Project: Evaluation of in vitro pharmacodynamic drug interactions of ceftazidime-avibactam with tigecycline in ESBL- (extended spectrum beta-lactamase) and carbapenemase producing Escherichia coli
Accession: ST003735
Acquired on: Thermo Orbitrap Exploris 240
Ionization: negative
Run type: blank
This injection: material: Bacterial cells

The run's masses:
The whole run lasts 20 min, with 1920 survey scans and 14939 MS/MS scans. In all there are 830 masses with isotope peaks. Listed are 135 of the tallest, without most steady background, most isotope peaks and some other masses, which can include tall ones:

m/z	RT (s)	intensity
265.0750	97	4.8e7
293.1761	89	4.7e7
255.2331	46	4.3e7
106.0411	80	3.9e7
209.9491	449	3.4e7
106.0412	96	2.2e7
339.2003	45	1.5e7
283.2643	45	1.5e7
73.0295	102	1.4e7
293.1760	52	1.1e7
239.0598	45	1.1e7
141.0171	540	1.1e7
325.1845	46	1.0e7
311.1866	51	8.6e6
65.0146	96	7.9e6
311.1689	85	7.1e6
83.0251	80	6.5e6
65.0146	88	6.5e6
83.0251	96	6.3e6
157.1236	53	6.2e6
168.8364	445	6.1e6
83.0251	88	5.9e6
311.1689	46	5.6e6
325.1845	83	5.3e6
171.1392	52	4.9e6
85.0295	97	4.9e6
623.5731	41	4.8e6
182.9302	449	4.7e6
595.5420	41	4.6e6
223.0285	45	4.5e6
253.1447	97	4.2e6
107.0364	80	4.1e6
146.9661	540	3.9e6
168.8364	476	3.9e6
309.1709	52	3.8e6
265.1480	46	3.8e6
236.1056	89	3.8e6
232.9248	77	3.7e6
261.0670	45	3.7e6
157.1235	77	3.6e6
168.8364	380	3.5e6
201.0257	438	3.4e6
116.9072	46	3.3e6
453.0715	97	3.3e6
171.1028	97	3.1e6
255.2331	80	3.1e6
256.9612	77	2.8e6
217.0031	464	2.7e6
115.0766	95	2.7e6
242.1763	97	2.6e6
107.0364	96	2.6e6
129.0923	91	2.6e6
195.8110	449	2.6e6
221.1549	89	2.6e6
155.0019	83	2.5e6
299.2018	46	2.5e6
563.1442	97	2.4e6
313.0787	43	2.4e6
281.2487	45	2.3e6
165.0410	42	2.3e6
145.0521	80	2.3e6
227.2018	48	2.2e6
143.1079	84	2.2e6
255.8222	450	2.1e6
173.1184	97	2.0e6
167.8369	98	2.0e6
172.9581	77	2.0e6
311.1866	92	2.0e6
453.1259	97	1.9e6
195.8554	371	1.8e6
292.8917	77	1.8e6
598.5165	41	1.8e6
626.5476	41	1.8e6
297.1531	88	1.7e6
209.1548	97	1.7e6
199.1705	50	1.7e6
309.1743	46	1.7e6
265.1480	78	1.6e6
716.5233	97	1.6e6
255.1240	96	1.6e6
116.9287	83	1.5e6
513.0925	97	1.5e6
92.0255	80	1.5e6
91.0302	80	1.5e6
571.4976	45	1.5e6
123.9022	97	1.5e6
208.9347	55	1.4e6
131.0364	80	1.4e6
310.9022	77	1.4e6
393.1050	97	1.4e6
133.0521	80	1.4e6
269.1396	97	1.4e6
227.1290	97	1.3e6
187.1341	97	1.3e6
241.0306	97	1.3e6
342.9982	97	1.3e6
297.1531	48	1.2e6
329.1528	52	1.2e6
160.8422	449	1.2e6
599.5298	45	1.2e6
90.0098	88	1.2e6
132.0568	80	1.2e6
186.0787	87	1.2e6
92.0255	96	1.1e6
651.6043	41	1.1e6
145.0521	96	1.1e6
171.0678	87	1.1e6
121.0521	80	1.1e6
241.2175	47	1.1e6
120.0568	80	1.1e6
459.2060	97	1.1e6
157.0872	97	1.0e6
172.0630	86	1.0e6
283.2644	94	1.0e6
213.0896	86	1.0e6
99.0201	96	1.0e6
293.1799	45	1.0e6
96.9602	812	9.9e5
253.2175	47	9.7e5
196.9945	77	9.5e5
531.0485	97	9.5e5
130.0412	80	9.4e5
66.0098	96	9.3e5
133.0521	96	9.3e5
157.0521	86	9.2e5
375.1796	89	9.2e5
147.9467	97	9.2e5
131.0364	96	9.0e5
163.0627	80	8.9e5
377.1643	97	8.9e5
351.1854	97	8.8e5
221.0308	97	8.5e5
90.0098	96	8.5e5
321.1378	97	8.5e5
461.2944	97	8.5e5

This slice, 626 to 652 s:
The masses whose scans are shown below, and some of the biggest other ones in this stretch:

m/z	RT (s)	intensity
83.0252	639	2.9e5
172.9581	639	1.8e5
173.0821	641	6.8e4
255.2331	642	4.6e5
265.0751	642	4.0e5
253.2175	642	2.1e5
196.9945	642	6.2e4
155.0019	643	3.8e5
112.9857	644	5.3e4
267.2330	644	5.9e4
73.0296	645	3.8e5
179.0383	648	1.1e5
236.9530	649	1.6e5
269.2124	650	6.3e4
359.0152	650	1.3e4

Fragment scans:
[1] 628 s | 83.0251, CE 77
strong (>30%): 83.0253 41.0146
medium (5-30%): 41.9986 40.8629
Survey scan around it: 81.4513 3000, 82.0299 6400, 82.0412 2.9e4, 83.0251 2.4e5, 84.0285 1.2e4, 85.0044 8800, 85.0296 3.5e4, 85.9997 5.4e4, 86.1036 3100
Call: C3H3N2O-; most likely C3H4N2O as [M-H]-. No structure assigned. (p = 0.98).
Peak formulas, by exact mass: 41.9986: CNO- (loss of C2H3N); 83.0253: C3H3N2O- precursor
Structure candidates for C3H4N2O [M-H]-, most likely first: N-cyanoacetamide, CC(=O)NC#N (35%); something else (65%)

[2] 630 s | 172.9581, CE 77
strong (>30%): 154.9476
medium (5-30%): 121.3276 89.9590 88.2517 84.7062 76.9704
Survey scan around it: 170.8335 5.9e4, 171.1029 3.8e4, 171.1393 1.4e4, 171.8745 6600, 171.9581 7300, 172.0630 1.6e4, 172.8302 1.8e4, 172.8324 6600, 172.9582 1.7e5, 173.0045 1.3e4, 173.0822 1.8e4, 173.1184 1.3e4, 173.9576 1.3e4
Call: Ion formula probably C2H5O5S2-. A better scan would help confirm this. (p = 0.70).
Peak formulas, by exact mass: 76.9704: CHO2S- (loss of CH4O3S); 154.9476: C2H3O4S2- (loss of H2O)

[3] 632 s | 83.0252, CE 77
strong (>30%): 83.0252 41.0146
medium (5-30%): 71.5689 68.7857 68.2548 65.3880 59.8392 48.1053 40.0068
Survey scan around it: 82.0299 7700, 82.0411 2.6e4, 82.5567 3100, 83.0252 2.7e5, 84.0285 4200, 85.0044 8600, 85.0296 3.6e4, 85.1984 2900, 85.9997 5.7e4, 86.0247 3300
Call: C3H3N2O-; most likely C3H4N2O as [M-H]-. No structure assigned. (p = 0.98).
Structure candidates for C3H4N2O [M-H]-, most likely first: N-cyanoacetamide, CC(=O)NC#N (45%); something else (55%)

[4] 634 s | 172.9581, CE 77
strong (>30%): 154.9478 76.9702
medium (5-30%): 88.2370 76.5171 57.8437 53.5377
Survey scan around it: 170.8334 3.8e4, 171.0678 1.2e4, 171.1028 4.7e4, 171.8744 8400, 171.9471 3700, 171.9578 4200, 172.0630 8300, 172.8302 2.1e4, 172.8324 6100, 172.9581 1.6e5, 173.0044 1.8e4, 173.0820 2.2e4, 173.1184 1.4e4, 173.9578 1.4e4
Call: Ion formula probably C2H5O5S2-. A better scan would help confirm this. (p = 0.70).
Peak formulas, by exact mass: 76.9702: CHO2S- (loss of CH4O3S); 154.9478: C2H3O4S2- (loss of H2O)

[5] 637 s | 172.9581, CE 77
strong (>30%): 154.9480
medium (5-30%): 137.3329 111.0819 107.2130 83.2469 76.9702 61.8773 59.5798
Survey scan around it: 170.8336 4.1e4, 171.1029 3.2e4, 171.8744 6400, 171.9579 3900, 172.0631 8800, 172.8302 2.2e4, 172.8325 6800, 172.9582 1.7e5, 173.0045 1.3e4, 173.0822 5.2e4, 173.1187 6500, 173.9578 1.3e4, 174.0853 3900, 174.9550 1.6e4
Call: Likely inorganic or metal-containing ion. (p = 0.80)

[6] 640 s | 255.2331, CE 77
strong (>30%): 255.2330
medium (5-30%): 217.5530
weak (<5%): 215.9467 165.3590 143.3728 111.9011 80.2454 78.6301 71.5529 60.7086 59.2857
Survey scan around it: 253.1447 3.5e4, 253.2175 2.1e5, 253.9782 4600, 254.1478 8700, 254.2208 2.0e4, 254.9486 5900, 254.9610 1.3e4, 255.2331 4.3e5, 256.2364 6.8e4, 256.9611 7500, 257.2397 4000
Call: Composition C16H31O2-; not identified further. A better scan would help confirm this.

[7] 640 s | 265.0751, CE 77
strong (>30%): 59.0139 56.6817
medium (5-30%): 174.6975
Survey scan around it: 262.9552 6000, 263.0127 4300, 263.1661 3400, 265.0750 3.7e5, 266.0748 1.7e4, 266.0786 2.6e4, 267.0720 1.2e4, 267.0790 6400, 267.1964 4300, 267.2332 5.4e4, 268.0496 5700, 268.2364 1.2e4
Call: C10H17O6S-; most likely C10H18O6S as [M-H]-. No structure assigned. A better scan would help confirm this. (p = 0.73).
Peak formulas, by exact mass: 59.0139: C2H3O2-

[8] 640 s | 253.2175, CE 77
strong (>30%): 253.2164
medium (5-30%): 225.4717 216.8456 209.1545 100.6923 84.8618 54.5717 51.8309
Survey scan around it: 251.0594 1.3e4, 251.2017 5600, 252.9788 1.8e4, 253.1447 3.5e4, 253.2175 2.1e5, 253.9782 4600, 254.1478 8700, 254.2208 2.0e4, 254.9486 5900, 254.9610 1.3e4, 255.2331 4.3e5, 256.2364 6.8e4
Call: Composition C16H29O2-; not identified further. A better scan would help confirm this.

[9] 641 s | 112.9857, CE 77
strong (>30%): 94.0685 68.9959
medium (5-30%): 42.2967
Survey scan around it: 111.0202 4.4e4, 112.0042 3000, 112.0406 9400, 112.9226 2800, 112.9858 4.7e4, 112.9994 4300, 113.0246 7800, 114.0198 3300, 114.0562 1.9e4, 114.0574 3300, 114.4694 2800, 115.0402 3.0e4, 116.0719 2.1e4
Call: C2F3O2-; most likely C2HF3O2 as [M-H]-. No structure assigned. A better scan would help confirm this. (p = 0.90).
Peak formulas, by exact mass: 68.9959: CF3- (loss of CO2)
Structure candidates for C2HF3O2 [M-H]-, most likely first: Trifluoroacetic acid, O=C(O)C(F)(F)F (39%); 2,2-difluoro-2-hydroxyacetyl fluoride, O=C(F)C(O)(F)F (8%); difluoromethyl carbonofluoridate, O=C(F)OC(F)F (4%); something else (49%)

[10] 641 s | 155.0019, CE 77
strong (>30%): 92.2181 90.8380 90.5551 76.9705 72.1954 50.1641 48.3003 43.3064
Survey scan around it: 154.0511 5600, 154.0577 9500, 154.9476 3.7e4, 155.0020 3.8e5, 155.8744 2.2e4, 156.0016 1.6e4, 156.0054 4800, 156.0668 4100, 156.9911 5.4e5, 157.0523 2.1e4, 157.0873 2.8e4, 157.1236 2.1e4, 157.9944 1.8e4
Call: Ion formula probably C3H7O5S-. A better scan would help confirm this. Much of the strong signal is not assigned to this ion.

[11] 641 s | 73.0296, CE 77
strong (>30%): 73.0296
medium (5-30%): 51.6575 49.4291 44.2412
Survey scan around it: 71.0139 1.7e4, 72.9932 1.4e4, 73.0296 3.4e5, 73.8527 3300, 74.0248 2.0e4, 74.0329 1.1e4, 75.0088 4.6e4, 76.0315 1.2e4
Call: Composition C3H5O2-; not identified further. A better scan would help confirm this.

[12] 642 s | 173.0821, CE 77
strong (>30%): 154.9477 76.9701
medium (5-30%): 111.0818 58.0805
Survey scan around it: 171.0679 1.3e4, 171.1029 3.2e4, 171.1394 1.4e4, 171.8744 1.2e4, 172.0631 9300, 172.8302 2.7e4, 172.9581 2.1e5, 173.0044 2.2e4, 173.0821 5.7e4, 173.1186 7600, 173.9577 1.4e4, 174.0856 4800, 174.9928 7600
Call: C8H13O4-; most likely C8H14O4 as [M-H]-. No structure assigned. Much of the strong signal is not assigned to this ion. The spectrum may be mixed.

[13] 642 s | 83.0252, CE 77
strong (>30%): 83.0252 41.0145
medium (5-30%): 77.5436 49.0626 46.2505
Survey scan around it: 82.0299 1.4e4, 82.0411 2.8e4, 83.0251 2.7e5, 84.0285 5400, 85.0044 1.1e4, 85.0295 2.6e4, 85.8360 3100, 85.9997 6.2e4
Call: C3H3N2O-; most likely C3H4N2O as [M-H]-. No structure assigned. A better scan would help confirm this. (p = 0.91).
Structure candidates for C3H4N2O [M-H]-, most likely first: N-cyanoacetamide, CC(=O)NC#N (33%); something else (67%)

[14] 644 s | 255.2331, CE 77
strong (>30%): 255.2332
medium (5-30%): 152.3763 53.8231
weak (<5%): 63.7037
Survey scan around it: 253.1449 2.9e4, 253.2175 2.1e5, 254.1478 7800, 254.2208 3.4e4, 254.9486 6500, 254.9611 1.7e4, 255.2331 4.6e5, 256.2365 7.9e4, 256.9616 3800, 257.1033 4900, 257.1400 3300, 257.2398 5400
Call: Composition C16H31O2-; not identified further. A better scan would help confirm this.

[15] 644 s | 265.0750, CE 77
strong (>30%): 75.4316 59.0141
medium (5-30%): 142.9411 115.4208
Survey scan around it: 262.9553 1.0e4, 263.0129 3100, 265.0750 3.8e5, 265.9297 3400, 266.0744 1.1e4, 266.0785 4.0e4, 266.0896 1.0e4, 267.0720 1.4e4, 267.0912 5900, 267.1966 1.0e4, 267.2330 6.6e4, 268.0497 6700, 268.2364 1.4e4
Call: Ion formula probably C10H17O6S-. A better scan would help confirm this. (p = 0.87).
Peak formulas, by exact mass: 59.0141: C2H3O2-

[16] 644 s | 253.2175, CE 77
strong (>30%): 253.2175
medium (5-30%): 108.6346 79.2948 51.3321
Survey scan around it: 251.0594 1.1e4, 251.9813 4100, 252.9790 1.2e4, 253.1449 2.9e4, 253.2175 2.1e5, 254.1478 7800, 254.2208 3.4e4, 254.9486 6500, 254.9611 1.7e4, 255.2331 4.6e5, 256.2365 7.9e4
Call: Ion formula probably C16H29O2-. A better scan would help confirm this.

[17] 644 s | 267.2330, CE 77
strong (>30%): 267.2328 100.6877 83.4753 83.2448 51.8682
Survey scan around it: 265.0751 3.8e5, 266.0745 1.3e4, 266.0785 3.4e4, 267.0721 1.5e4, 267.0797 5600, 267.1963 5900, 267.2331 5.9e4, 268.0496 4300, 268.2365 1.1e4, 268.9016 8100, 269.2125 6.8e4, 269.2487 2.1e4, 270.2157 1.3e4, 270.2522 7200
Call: Ion formula probably C17H31O2-. A better scan would help confirm this. Much of the strong signal is not assigned to this ion.

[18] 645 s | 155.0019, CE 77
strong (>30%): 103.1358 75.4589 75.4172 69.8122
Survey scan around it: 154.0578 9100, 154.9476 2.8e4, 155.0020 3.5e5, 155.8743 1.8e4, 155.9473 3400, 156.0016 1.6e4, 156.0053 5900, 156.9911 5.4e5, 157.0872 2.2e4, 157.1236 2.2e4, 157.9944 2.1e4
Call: Ion formula probably C3H7O5S-. A better scan would help confirm this. Much of the strong signal is not assigned to this ion.

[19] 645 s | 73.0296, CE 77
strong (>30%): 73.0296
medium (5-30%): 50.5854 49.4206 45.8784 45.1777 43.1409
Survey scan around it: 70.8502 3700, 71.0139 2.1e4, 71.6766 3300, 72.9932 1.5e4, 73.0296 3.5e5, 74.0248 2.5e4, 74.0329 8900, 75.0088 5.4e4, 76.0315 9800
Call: Composition C3H5O2-; not identified further. A better scan would help confirm this.

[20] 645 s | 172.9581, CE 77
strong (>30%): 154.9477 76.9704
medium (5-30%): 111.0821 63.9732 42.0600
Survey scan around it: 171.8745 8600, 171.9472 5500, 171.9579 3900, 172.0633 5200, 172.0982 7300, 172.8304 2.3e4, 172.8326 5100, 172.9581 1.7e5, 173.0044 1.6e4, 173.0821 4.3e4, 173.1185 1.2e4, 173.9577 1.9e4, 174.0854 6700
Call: Likely inorganic or metal-containing ion. (p = 0.80)

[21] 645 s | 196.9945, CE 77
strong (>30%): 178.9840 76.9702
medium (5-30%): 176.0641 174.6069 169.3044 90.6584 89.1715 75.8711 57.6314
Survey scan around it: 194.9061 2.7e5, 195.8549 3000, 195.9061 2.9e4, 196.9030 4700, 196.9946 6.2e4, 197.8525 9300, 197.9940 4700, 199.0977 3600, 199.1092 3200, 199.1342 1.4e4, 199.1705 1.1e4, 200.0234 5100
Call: Ion formula probably C5H9O4S2-. Much of the strong signal is not assigned to this ion.

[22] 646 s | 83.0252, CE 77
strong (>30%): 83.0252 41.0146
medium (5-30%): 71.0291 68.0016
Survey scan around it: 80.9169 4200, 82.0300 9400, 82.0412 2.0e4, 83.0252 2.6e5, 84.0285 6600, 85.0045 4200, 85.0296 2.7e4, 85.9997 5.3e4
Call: C3H3N2O-; most likely C3H4N2O as [M-H]-. No structure assigned. (p = 0.96).
Peak formulas, by exact mass: 68.0016: C2N2O-•; 83.0252: C3H3N2O- precursor
Structure candidates for C3H4N2O [M-H]-, most likely first: N-cyanoacetamide, CC(=O)NC#N (36%); something else (64%)

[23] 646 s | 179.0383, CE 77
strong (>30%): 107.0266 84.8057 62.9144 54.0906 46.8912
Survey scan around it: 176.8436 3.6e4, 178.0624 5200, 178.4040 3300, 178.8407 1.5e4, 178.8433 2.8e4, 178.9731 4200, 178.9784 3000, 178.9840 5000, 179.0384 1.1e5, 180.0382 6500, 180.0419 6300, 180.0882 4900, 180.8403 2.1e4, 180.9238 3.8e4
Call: Ion formula probably C6H11O4S-. A better scan would help confirm this. Much of the strong signal is not assigned to this ion.

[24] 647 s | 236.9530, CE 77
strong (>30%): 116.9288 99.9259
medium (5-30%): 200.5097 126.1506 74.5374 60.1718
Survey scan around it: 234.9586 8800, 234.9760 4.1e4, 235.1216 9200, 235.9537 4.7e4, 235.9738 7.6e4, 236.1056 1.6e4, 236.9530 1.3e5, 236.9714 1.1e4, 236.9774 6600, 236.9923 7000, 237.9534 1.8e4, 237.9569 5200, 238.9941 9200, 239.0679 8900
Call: Likely inorganic or metal-containing ion. A better scan would help confirm this. (p = 0.78)

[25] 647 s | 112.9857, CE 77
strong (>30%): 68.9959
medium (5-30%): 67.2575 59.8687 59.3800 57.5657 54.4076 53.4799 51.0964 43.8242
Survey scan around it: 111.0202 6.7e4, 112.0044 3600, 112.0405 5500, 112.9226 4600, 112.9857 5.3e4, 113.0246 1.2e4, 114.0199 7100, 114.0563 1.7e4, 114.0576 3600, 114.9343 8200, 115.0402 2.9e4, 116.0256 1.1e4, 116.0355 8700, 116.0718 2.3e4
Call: Composition C2F3O2-; not identified further. A better scan would help confirm this. Much of the strong signal is not assigned to this ion.

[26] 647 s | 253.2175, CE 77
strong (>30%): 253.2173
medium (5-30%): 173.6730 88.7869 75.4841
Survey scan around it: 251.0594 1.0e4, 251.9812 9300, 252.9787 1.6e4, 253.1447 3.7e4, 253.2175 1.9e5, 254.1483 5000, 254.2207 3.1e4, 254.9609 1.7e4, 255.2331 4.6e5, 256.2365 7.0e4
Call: Composition C16H29O2-; not identified further. A better scan would help confirm this.

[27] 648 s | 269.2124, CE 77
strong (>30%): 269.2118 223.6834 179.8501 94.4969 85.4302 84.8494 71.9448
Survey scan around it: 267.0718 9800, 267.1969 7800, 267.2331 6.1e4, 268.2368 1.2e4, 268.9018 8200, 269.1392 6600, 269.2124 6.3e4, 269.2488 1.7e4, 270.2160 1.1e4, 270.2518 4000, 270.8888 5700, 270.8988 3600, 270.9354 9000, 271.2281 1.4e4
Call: Composition C16H29O3-; not identified further. Possibly formed in the source. Much of the strong signal is not assigned to this ion.

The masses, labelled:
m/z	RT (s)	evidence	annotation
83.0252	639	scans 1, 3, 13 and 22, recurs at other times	probably C3H4N2O [M-H]- (perhaps background, or a peak's tail)
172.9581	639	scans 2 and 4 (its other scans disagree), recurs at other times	tentatively C2H5O5S2- (perhaps background, or a peak's tail)
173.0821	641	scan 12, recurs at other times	probably C8H14O4 [M-H]- (the spectrum may be mixed) (perhaps background, or a peak's tail)
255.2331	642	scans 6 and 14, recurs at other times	probably C16H31O2- (perhaps background, or a peak's tail)
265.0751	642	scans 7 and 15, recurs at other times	probably C10H18O6S [M-H]- (perhaps background, or a peak's tail)
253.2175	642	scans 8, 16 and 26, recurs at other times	probably C16H29O2- (perhaps background, or a peak's tail)
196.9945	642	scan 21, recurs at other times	tentatively C5H9O4S2- (the spectrum may be mixed) (perhaps background, or a peak's tail)
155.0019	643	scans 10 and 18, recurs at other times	tentatively C3H7O5S- (the spectrum may be mixed) (perhaps background, or a peak's tail)
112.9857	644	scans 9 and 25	probably C2HF3O2 [M-H]-
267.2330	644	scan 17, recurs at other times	tentatively C17H31O2- (the spectrum may be mixed) (perhaps background, or a peak's tail)
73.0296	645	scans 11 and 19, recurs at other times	probably C3H5O2- (perhaps background, or a peak's tail)
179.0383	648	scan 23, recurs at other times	tentatively C6H11O4S- (the spectrum may be mixed) (perhaps background, or a peak's tail)
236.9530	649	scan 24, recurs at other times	probably an inorganic or metal-containing ion (perhaps background, or a peak's tail)
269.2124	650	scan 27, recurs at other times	probably C16H29O3- (the spectrum may be mixed) (perhaps background, or a peak's tail)
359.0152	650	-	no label